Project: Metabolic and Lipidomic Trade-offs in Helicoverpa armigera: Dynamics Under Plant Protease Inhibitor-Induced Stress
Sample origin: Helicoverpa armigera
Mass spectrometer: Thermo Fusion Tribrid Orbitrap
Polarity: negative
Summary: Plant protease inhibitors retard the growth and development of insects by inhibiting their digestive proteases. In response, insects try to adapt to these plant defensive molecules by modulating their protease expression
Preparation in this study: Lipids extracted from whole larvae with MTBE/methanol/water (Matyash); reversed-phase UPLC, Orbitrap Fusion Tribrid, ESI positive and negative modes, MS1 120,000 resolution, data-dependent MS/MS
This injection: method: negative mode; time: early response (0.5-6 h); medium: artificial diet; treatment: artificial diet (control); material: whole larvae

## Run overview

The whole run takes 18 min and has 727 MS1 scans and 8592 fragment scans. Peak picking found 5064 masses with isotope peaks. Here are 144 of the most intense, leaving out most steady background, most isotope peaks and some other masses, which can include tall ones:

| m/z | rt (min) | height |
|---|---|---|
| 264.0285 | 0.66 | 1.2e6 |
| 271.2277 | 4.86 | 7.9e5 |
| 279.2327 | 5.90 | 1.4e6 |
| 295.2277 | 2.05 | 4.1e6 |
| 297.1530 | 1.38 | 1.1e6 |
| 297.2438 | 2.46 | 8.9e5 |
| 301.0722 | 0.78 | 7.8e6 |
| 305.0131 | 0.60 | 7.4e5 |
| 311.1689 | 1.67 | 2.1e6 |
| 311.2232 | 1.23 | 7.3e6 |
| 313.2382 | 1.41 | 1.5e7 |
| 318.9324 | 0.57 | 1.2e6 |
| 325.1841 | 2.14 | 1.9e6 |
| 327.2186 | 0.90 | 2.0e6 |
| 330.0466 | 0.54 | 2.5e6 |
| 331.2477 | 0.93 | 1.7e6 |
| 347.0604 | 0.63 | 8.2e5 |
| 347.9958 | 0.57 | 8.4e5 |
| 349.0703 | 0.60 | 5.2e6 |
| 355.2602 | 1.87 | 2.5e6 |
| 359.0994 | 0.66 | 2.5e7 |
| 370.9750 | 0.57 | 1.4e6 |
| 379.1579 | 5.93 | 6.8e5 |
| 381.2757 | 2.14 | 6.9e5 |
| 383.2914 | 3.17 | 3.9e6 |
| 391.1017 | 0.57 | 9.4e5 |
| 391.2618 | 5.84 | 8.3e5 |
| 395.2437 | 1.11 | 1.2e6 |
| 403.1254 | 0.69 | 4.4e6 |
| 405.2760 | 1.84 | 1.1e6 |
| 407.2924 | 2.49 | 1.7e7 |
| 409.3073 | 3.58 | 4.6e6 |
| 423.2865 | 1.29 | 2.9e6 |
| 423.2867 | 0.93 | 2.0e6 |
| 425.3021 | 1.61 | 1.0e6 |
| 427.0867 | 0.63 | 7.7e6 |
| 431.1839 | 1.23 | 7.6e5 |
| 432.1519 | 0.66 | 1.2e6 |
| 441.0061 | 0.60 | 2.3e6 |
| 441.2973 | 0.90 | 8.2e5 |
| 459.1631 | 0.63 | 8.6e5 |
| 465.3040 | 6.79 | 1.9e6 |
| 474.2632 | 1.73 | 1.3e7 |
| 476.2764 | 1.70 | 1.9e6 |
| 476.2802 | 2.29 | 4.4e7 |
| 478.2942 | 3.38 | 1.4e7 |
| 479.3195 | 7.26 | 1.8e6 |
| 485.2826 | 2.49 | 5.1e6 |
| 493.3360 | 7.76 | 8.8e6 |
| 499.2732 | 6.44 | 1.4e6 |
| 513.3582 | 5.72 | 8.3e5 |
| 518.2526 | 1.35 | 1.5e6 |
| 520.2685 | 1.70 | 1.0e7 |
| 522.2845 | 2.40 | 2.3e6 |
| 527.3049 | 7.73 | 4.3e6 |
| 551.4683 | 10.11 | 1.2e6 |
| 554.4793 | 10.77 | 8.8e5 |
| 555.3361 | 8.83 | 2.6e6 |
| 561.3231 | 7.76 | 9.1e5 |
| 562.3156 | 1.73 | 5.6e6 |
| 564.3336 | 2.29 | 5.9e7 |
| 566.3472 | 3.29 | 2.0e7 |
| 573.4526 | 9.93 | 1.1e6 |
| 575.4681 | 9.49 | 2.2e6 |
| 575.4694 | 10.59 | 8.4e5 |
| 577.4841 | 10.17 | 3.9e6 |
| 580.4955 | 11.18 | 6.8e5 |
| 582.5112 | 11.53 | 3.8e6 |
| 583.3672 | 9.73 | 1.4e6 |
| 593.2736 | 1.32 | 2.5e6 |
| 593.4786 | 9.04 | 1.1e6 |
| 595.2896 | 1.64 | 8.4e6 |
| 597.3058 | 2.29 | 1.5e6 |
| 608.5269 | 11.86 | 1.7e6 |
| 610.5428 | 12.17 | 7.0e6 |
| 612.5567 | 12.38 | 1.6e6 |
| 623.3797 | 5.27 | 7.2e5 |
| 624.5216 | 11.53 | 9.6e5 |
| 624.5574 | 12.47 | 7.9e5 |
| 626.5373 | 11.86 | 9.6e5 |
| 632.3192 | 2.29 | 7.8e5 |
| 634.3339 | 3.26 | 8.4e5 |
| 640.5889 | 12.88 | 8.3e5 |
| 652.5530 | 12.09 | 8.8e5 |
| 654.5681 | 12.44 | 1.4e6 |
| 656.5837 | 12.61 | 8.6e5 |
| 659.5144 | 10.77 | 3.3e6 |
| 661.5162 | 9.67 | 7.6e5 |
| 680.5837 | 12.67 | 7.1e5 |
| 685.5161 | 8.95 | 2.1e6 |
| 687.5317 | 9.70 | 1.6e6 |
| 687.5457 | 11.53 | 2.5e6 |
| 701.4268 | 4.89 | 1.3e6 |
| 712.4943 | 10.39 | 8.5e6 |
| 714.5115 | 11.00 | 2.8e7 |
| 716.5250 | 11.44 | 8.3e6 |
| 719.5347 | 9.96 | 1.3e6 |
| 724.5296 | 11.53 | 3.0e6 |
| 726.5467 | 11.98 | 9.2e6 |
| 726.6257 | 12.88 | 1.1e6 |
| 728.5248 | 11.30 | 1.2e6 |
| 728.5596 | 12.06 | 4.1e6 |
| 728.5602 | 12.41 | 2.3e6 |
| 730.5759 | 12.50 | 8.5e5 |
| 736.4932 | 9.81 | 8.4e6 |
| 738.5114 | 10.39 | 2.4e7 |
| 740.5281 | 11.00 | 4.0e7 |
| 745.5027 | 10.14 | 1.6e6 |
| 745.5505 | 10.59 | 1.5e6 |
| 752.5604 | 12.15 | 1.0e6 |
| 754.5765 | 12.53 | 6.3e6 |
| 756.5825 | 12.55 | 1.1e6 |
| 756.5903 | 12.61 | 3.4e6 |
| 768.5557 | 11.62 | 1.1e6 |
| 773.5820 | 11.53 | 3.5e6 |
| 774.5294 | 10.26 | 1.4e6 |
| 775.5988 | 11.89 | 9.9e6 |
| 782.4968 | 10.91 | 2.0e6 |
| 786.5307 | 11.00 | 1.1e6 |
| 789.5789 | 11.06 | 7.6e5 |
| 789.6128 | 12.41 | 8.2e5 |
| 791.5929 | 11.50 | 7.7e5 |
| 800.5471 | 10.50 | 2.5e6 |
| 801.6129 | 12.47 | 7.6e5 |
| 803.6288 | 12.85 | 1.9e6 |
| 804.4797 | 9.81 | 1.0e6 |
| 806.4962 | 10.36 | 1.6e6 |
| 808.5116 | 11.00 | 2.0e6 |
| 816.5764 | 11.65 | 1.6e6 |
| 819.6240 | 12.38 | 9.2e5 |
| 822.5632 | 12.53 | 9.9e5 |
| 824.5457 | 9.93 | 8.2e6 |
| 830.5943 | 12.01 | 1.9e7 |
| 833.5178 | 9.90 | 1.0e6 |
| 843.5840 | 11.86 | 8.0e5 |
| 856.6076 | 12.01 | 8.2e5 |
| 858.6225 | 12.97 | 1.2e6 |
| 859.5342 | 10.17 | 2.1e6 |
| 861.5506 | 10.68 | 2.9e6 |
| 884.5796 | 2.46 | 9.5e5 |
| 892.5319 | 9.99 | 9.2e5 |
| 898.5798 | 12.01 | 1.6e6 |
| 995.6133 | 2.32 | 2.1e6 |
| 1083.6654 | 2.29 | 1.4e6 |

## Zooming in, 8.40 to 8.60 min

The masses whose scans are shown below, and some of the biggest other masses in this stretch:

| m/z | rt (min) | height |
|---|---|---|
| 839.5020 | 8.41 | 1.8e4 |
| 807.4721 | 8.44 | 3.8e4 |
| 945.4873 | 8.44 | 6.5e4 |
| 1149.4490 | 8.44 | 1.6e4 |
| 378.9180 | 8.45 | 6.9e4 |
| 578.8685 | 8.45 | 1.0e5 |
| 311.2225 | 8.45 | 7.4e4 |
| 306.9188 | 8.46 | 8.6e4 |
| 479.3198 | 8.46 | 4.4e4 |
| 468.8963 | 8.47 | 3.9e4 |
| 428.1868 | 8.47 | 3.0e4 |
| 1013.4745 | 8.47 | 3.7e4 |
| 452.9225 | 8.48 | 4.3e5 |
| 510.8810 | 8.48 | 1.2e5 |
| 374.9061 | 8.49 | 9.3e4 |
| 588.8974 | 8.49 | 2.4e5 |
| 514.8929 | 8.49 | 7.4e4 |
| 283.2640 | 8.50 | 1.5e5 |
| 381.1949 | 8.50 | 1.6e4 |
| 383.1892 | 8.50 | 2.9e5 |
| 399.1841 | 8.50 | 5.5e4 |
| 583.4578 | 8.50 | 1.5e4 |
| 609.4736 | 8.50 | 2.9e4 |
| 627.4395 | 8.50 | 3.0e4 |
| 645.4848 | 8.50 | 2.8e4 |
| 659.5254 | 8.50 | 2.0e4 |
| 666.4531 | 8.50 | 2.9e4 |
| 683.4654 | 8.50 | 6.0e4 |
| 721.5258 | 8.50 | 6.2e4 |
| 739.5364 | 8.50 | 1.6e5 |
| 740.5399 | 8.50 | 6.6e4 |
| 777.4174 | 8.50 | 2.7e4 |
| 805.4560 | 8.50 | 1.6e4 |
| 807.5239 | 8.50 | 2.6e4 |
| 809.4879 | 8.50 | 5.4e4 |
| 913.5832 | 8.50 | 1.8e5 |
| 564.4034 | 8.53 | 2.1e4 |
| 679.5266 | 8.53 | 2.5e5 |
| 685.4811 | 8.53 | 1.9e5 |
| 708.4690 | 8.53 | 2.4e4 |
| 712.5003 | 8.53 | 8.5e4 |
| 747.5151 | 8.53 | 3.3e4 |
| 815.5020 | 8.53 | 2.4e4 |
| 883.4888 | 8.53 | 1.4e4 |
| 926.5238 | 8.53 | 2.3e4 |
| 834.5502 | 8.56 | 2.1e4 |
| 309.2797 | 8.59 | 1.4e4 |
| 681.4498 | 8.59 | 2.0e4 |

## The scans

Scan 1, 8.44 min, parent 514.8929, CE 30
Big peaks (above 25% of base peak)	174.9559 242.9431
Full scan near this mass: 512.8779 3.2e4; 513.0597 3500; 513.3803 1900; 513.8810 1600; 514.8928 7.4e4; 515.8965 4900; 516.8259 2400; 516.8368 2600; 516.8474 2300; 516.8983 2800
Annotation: Likely inorganic or metal-containing ion. This scan alone may not settle the call. Confidence 0.78.

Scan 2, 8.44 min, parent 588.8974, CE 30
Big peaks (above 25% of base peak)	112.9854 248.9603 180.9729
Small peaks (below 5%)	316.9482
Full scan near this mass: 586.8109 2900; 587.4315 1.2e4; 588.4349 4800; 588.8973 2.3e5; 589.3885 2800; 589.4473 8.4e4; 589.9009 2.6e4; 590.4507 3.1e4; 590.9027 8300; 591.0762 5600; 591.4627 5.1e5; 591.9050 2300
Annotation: Likely inorganic or metal-containing ion. Confidence 0.80.

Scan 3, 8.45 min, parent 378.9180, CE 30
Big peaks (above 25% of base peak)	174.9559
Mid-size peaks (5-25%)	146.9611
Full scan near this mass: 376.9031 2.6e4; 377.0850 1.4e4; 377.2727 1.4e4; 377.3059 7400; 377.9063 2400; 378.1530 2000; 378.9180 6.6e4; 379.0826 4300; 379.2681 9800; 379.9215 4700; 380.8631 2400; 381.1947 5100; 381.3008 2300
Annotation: Likely inorganic or metal-containing ion. Confidence 0.65.

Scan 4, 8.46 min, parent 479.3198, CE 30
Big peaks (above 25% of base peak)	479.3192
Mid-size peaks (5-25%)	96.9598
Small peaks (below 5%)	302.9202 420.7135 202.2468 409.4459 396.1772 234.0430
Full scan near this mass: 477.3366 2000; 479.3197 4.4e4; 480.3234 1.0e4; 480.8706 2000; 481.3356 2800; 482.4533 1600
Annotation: Tentatively CC(C)C(C)CCC(C)C1CCC2C3CC=C4CC(OS(=O)(=O)O)CCC4(C)C3CCC12C or a related isomer (C28H48O4S, [M-H]-).

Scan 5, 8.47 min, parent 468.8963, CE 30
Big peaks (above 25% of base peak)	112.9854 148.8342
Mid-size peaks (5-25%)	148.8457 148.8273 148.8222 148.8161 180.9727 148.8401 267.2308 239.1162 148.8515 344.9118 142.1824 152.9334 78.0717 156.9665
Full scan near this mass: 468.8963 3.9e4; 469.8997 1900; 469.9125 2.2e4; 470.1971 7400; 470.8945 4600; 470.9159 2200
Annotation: Likely inorganic or metal-containing ion. Confidence 0.80.

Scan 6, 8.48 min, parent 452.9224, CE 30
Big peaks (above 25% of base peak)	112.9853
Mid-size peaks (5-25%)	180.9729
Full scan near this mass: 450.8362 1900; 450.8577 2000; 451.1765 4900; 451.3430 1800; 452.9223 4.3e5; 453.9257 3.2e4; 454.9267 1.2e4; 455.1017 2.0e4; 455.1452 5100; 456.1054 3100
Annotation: Reads as salt cluster ion (C7H7O14Na6-). Confidence 0.96.

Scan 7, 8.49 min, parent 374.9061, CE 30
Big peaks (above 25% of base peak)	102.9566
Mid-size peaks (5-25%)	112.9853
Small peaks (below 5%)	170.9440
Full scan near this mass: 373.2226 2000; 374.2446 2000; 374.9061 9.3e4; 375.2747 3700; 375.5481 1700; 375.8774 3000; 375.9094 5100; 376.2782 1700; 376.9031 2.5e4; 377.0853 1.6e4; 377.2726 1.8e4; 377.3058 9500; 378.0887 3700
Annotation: Reads as salt cluster ion (C5H5O10ClNa5-). Confidence 0.97.

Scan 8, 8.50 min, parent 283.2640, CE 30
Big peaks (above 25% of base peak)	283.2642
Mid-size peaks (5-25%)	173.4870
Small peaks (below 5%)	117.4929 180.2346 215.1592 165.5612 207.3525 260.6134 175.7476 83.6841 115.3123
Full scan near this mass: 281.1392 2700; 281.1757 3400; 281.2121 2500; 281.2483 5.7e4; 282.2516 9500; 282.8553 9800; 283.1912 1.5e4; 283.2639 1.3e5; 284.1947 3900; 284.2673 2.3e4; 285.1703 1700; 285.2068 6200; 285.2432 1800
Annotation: Ion formula probably C18H35O2-. This scan alone may not settle the call.

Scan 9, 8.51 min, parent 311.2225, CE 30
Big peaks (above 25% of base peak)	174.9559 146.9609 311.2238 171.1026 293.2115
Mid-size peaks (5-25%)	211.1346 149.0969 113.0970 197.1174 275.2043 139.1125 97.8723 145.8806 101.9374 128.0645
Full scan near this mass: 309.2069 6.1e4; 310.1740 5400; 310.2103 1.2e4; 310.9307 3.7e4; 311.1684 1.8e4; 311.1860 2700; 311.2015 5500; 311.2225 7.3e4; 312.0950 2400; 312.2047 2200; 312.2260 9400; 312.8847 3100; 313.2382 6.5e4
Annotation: Ion formula probably C18H31O4-. Some main peaks are unassigned, so the spectrum may be mixed.

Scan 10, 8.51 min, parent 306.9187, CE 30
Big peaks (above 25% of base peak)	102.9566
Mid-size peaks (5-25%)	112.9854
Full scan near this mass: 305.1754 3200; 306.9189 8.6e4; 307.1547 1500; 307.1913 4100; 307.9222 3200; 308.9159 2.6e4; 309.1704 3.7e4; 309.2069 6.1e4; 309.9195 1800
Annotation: Likely inorganic or metal-containing ion. Confidence 0.65.

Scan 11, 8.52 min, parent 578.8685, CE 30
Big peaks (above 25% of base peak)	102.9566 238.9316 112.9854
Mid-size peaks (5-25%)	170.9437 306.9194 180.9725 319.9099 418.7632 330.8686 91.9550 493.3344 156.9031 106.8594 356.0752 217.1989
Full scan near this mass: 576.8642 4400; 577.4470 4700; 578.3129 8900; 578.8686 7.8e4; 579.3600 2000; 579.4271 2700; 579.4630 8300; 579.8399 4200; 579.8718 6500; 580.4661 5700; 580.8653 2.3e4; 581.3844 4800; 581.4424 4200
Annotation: Likely inorganic or metal-containing ion. Confidence 0.80.

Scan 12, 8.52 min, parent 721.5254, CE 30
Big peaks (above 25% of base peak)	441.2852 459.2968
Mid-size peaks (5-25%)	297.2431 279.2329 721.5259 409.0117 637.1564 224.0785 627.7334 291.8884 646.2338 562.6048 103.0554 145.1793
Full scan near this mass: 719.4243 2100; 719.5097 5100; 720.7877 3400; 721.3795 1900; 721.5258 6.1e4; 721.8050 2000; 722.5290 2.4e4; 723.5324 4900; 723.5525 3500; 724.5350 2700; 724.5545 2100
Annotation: Ion formula probably C42H73O9-. Confidence 0.56.
Peak formulas, by exact mass: 103.0554: C8H7-; 279.2329: C18H31O2-; 297.2431: C18H33O3-; 441.2852: C24H41O7-; 459.2968: C24H43O8-; 721.5259: precursor

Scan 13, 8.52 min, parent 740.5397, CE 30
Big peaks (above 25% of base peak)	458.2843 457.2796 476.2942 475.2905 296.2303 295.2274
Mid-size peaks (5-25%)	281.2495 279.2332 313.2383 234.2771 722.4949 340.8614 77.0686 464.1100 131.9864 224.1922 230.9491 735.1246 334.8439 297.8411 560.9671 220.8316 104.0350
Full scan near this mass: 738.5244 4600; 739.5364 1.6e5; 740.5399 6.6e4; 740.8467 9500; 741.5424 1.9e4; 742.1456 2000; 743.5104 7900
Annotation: Ion formula C42H75O10-; adduct and structure open. What was isolated is the M+1 isotope of that ion.

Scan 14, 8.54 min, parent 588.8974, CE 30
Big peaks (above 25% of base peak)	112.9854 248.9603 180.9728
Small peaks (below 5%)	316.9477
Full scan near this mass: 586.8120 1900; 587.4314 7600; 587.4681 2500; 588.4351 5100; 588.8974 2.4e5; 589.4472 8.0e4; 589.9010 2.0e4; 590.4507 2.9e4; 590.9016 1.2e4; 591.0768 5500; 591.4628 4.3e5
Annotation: Likely inorganic or metal-containing ion. Confidence 0.80.

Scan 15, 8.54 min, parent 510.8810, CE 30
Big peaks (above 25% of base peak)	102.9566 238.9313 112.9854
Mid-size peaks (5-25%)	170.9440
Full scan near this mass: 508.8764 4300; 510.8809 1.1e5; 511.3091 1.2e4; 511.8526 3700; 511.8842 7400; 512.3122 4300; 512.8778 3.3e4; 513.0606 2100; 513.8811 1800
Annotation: Likely inorganic or metal-containing ion. Confidence 0.80.

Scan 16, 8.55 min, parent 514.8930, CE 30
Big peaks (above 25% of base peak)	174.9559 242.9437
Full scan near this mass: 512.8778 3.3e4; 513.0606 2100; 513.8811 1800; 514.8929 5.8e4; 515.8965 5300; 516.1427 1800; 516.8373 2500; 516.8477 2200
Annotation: Likely inorganic or metal-containing ion. Confidence 0.65.

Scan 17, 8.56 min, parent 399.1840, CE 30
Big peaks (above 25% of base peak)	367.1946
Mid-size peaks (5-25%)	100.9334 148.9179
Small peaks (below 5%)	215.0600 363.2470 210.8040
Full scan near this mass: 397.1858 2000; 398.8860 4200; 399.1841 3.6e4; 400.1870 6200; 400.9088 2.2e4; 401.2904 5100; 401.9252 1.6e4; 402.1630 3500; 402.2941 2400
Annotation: Formula candidates: C23H28ClN2O2-, score 0.09.

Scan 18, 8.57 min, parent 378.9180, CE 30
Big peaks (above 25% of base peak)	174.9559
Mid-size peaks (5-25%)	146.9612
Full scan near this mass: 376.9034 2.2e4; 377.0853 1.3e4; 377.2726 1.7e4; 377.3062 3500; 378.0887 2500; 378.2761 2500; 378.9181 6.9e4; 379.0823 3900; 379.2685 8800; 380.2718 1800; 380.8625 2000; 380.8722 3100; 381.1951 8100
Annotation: Likely inorganic or metal-containing ion. This scan alone may not settle the call. Confidence 0.78.

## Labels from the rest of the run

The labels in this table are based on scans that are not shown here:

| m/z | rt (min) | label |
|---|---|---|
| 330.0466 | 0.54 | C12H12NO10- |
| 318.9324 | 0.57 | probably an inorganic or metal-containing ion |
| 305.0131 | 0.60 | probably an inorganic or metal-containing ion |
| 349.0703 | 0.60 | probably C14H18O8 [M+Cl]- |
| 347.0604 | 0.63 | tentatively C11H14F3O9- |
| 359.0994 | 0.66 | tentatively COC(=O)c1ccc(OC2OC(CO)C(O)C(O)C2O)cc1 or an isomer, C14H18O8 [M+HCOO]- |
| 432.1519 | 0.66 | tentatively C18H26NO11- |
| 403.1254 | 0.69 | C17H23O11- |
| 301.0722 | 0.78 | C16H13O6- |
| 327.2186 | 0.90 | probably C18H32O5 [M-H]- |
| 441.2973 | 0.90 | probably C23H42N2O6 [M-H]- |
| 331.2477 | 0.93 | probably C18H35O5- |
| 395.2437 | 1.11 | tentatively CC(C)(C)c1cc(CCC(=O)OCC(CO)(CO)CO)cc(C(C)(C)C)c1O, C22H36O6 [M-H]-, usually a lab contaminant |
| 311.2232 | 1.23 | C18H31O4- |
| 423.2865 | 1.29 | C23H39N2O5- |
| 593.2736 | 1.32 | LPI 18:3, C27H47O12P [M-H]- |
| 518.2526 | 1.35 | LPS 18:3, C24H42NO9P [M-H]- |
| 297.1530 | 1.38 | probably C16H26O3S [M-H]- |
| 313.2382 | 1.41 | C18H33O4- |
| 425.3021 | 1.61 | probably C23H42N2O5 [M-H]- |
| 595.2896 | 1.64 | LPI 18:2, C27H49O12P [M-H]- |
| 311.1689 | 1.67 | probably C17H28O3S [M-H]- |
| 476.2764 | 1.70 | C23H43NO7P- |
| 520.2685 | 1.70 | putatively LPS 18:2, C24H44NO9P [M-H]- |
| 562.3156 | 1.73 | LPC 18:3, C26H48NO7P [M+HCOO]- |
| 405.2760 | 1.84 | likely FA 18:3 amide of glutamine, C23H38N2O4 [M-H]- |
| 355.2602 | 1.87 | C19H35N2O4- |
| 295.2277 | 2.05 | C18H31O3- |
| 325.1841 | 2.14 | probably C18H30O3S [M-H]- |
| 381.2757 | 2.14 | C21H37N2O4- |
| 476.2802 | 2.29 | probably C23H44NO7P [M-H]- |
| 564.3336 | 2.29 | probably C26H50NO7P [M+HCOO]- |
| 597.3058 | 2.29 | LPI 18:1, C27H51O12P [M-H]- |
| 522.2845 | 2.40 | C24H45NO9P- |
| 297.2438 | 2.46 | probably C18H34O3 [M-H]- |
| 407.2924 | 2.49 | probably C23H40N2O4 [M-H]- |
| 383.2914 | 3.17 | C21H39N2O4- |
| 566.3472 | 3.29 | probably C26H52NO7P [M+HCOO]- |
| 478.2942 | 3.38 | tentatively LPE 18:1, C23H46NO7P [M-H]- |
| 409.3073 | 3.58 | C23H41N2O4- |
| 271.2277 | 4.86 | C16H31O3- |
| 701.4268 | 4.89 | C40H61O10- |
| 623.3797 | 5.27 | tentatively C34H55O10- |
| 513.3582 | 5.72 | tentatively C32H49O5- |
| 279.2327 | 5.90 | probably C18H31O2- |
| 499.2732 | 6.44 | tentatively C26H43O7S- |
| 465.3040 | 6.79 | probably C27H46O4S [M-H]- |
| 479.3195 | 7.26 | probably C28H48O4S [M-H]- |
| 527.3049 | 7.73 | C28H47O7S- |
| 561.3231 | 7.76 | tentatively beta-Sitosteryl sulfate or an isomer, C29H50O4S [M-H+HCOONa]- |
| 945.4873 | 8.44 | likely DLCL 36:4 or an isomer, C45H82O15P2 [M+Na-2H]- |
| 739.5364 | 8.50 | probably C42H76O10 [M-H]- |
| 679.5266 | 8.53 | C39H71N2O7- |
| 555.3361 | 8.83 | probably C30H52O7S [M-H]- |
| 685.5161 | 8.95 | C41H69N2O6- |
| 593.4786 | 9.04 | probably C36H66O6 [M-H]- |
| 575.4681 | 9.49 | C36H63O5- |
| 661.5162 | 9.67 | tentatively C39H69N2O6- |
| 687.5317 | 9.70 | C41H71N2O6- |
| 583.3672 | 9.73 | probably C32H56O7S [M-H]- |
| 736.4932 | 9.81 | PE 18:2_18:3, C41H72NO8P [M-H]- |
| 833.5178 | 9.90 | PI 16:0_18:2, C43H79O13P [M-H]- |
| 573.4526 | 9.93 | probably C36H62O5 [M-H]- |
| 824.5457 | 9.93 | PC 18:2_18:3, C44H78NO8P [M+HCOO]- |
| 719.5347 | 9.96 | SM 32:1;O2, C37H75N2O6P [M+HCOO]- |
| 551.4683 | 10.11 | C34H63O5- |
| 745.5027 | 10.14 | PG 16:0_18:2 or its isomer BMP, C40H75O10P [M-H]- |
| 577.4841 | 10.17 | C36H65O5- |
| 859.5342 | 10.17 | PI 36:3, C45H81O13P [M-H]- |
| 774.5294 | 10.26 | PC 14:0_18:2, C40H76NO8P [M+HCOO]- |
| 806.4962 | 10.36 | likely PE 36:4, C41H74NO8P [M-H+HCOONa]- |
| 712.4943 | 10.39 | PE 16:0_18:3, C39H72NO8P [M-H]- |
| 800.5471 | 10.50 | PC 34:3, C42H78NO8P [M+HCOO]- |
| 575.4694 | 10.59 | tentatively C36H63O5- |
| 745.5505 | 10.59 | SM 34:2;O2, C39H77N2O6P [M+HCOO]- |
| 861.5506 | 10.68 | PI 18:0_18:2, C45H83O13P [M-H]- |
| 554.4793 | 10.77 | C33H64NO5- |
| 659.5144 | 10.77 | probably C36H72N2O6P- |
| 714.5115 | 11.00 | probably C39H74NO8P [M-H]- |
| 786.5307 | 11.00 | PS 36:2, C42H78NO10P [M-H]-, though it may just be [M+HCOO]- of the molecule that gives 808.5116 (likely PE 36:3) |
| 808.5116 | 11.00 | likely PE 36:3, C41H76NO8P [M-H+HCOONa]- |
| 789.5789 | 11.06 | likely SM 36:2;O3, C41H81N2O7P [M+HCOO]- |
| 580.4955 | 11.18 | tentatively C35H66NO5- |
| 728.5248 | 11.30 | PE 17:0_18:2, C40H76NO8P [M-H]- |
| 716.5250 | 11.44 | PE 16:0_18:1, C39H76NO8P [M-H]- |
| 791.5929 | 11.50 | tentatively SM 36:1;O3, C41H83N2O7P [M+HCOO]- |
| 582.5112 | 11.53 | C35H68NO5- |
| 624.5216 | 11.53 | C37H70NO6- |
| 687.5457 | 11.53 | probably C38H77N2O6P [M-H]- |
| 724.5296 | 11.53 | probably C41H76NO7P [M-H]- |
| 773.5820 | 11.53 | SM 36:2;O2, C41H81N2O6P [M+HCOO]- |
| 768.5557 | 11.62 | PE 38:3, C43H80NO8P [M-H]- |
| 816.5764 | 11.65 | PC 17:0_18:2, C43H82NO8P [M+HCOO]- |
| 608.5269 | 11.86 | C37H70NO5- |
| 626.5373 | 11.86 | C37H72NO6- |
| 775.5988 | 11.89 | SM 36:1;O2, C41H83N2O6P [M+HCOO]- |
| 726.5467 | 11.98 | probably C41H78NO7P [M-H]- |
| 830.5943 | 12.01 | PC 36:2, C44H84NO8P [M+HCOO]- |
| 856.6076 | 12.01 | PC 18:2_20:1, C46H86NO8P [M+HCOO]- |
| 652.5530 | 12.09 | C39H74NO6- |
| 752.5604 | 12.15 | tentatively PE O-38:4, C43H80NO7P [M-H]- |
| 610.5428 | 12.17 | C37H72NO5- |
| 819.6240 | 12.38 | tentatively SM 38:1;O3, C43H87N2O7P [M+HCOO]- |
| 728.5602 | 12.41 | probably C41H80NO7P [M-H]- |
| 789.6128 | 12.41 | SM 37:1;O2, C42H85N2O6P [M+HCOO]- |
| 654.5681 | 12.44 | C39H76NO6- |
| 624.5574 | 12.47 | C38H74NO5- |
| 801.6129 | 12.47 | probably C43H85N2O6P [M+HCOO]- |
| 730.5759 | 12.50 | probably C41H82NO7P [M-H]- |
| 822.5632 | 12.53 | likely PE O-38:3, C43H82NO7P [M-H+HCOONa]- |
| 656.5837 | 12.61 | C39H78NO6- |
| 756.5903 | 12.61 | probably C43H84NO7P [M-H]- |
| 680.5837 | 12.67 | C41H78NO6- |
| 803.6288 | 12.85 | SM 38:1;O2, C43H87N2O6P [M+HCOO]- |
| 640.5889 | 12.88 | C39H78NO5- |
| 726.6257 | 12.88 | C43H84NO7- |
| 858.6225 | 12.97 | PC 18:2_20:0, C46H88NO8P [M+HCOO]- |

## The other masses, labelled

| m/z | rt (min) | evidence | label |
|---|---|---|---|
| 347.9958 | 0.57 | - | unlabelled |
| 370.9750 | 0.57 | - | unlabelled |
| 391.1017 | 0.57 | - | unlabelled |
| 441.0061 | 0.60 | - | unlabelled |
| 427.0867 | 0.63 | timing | probably [M+HCOO+HCOONa]- of the molecule that gives 359.0994 (tentatively COC(=O)c1ccc(OC2OC(CO)C(O)C(O)C2O)cc1 or an isomer) |
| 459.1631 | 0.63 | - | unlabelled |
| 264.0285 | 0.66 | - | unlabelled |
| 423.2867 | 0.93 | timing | probably [M-H-H2O]- of the molecule that gives 441.2973 (C23H42N2O6) |
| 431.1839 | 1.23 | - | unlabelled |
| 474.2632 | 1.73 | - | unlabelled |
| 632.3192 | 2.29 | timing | probably [M+HCOO+HCOONa]- of the molecule that gives 564.3336 (C26H50NO7P) |
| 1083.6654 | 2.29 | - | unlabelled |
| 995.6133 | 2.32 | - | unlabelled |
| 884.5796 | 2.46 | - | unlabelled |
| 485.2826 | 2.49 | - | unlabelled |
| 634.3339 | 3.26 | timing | probably [M+HCOO+HCOONa]- of the molecule that gives 566.3472 (C26H52NO7P) |
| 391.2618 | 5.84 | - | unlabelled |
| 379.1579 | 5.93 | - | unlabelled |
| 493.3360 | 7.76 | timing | probably [M-H]- of the molecule that gives 561.3231 (tentatively beta-Sitosteryl sulfate or an isomer) |
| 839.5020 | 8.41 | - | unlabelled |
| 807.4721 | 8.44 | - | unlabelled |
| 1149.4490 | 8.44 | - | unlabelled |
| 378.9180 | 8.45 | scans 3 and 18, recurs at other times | probably an inorganic or metal-containing ion (perhaps background, or a peak's tail) |
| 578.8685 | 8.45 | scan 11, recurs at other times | probably an inorganic or metal-containing ion (perhaps background, or a peak's tail) |
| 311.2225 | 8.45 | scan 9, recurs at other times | tentatively C18H31O4- (the spectrum may be mixed) (perhaps background, or a peak's tail) |
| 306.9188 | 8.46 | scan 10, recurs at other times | probably an inorganic or metal-containing ion (perhaps background, or a peak's tail) |
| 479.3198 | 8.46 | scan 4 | tentatively CC(C)C(C)CCC(C)C1CCC2C3CC=C4CC(OS(=O)(=O)O)CCC4(C)C3CCC12C or an isomer, C28H48O4S [M-H]- |
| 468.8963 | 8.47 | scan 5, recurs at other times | probably an inorganic or metal-containing ion (perhaps background, or a peak's tail) |
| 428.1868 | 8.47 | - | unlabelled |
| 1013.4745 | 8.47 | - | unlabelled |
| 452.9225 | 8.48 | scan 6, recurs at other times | probably a salt cluster ion (perhaps background, or a peak's tail) |
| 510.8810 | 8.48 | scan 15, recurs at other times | probably an inorganic or metal-containing ion (perhaps background, or a peak's tail) |
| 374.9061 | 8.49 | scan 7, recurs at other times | probably a salt cluster ion (perhaps background, or a peak's tail) |
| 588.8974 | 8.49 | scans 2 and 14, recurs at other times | probably an inorganic or metal-containing ion (perhaps background, or a peak's tail) |
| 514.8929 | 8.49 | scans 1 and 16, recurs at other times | probably an inorganic or metal-containing ion (perhaps background, or a peak's tail) |
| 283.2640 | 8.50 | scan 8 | tentatively C18H35O2- |
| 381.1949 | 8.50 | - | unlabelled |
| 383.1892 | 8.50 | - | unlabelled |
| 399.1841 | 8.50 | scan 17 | unlabelled |
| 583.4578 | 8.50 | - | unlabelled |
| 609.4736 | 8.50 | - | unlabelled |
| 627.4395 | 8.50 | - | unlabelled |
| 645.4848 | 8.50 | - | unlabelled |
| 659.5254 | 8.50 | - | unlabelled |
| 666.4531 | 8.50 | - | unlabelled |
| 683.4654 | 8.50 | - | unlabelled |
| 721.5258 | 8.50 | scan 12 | tentatively C42H73O9- |
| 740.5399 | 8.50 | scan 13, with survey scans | probably an isotope peak of 739.5364 |
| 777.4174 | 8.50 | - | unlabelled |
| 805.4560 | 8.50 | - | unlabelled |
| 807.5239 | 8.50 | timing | probably [M-H+HCOONa]- of the molecule that gives 739.5364 (C42H76O10) |
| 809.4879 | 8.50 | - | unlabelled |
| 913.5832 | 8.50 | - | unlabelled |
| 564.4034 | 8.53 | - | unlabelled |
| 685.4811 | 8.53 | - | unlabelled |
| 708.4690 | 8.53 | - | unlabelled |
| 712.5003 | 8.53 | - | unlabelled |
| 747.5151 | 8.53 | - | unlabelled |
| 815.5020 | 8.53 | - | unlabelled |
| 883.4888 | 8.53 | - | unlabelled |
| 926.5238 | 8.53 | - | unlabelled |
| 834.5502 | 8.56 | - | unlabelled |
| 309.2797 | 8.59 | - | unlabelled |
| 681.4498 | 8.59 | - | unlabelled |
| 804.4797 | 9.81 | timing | probably [M-H+HCOONa]- of the molecule that gives 736.4932 (PE 18:2_18:3) |
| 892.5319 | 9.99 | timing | probably [M+HCOO+HCOONa]- of the molecule that gives 824.5457 (PC 18:2_18:3) |
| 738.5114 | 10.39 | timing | probably [M-H]- of the molecule that gives 806.4962 (likely PE 36:4) |
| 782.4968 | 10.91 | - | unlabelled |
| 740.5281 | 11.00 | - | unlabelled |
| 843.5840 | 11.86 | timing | probably [M+HCOO+HCOONa]- of the molecule that gives 775.5988 (SM 36:1;O2) |
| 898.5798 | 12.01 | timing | probably [M+HCOO+HCOONa]- of the molecule that gives 830.5943 (PC 36:2) |
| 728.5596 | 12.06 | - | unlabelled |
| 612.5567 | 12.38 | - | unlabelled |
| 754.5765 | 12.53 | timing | probably [M-H]- of the molecule that gives 822.5632 (likely PE O-38:3) |
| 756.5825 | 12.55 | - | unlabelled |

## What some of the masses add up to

- At 0.66 min, 2 masses probably come from one molecule, tentatively COC(=O)c1ccc(OC2OC(CO)C(O)C(O)C2O)cc1 or an isomer (C14H18O8): 359.0994 [M+HCOO]- and 427.0867 [M+HCOO+HCOONa]-.
- At 0.90 min, 2 masses probably come from one molecule, C23H42N2O6: 441.2973 [M-H]- and 423.2867 [M-H-H2O]-.
- At 2.29 min, 2 masses probably come from one molecule, C26H50NO7P: 564.3336 [M+HCOO]- and 632.3192 [M+HCOO+HCOONa]-.
- At 3.29 min, 2 masses probably come from one molecule, C26H52NO7P: 566.3472 [M+HCOO]- and 634.3339 [M+HCOO+HCOONa]-.
- At 7.76 min, 2 masses probably come from one molecule, tentatively beta-Sitosteryl sulfate or an isomer (C29H50O4S): 561.3231 [M-H+HCOONa]- and 493.3360 [M-H]-.
- At 8.50 min, 2 masses probably come from one molecule, C42H76O10: 739.5364 [M-H]- and 807.5239 [M-H+HCOONa]-.
- At 9.81 min, 2 masses probably come from one molecule, PE 18:2_18:3 (C41H72NO8P): 736.4932 [M-H]- and 804.4797 [M-H+HCOONa]-.
- At 9.93 min, 2 masses probably come from one molecule, PC 18:2_18:3 (C44H78NO8P): 824.5457 [M+HCOO]- and 892.5319 [M+HCOO+HCOONa]-.
- At 10.36 min, 2 masses probably come from one molecule, likely PE 36:4 (C41H74NO8P): 806.4962 [M-H+HCOONa]- and 738.5114 [M-H]-.
- At 11.89 min, 2 masses probably come from one molecule, SM 36:1;O2 (C41H83N2O6P): 775.5988 [M+HCOO]- and 843.5840 [M+HCOO+HCOONa]-.
- At 12.01 min, 2 masses probably come from one molecule, PC 36:2 (C44H84NO8P): 830.5943 [M+HCOO]- and 898.5798 [M+HCOO+HCOONa]-.
- At 12.53 min, 2 masses probably come from one molecule, likely PE O-38:3 (C43H82NO7P): 822.5632 [M-H+HCOONa]- and 754.5765 [M-H]-.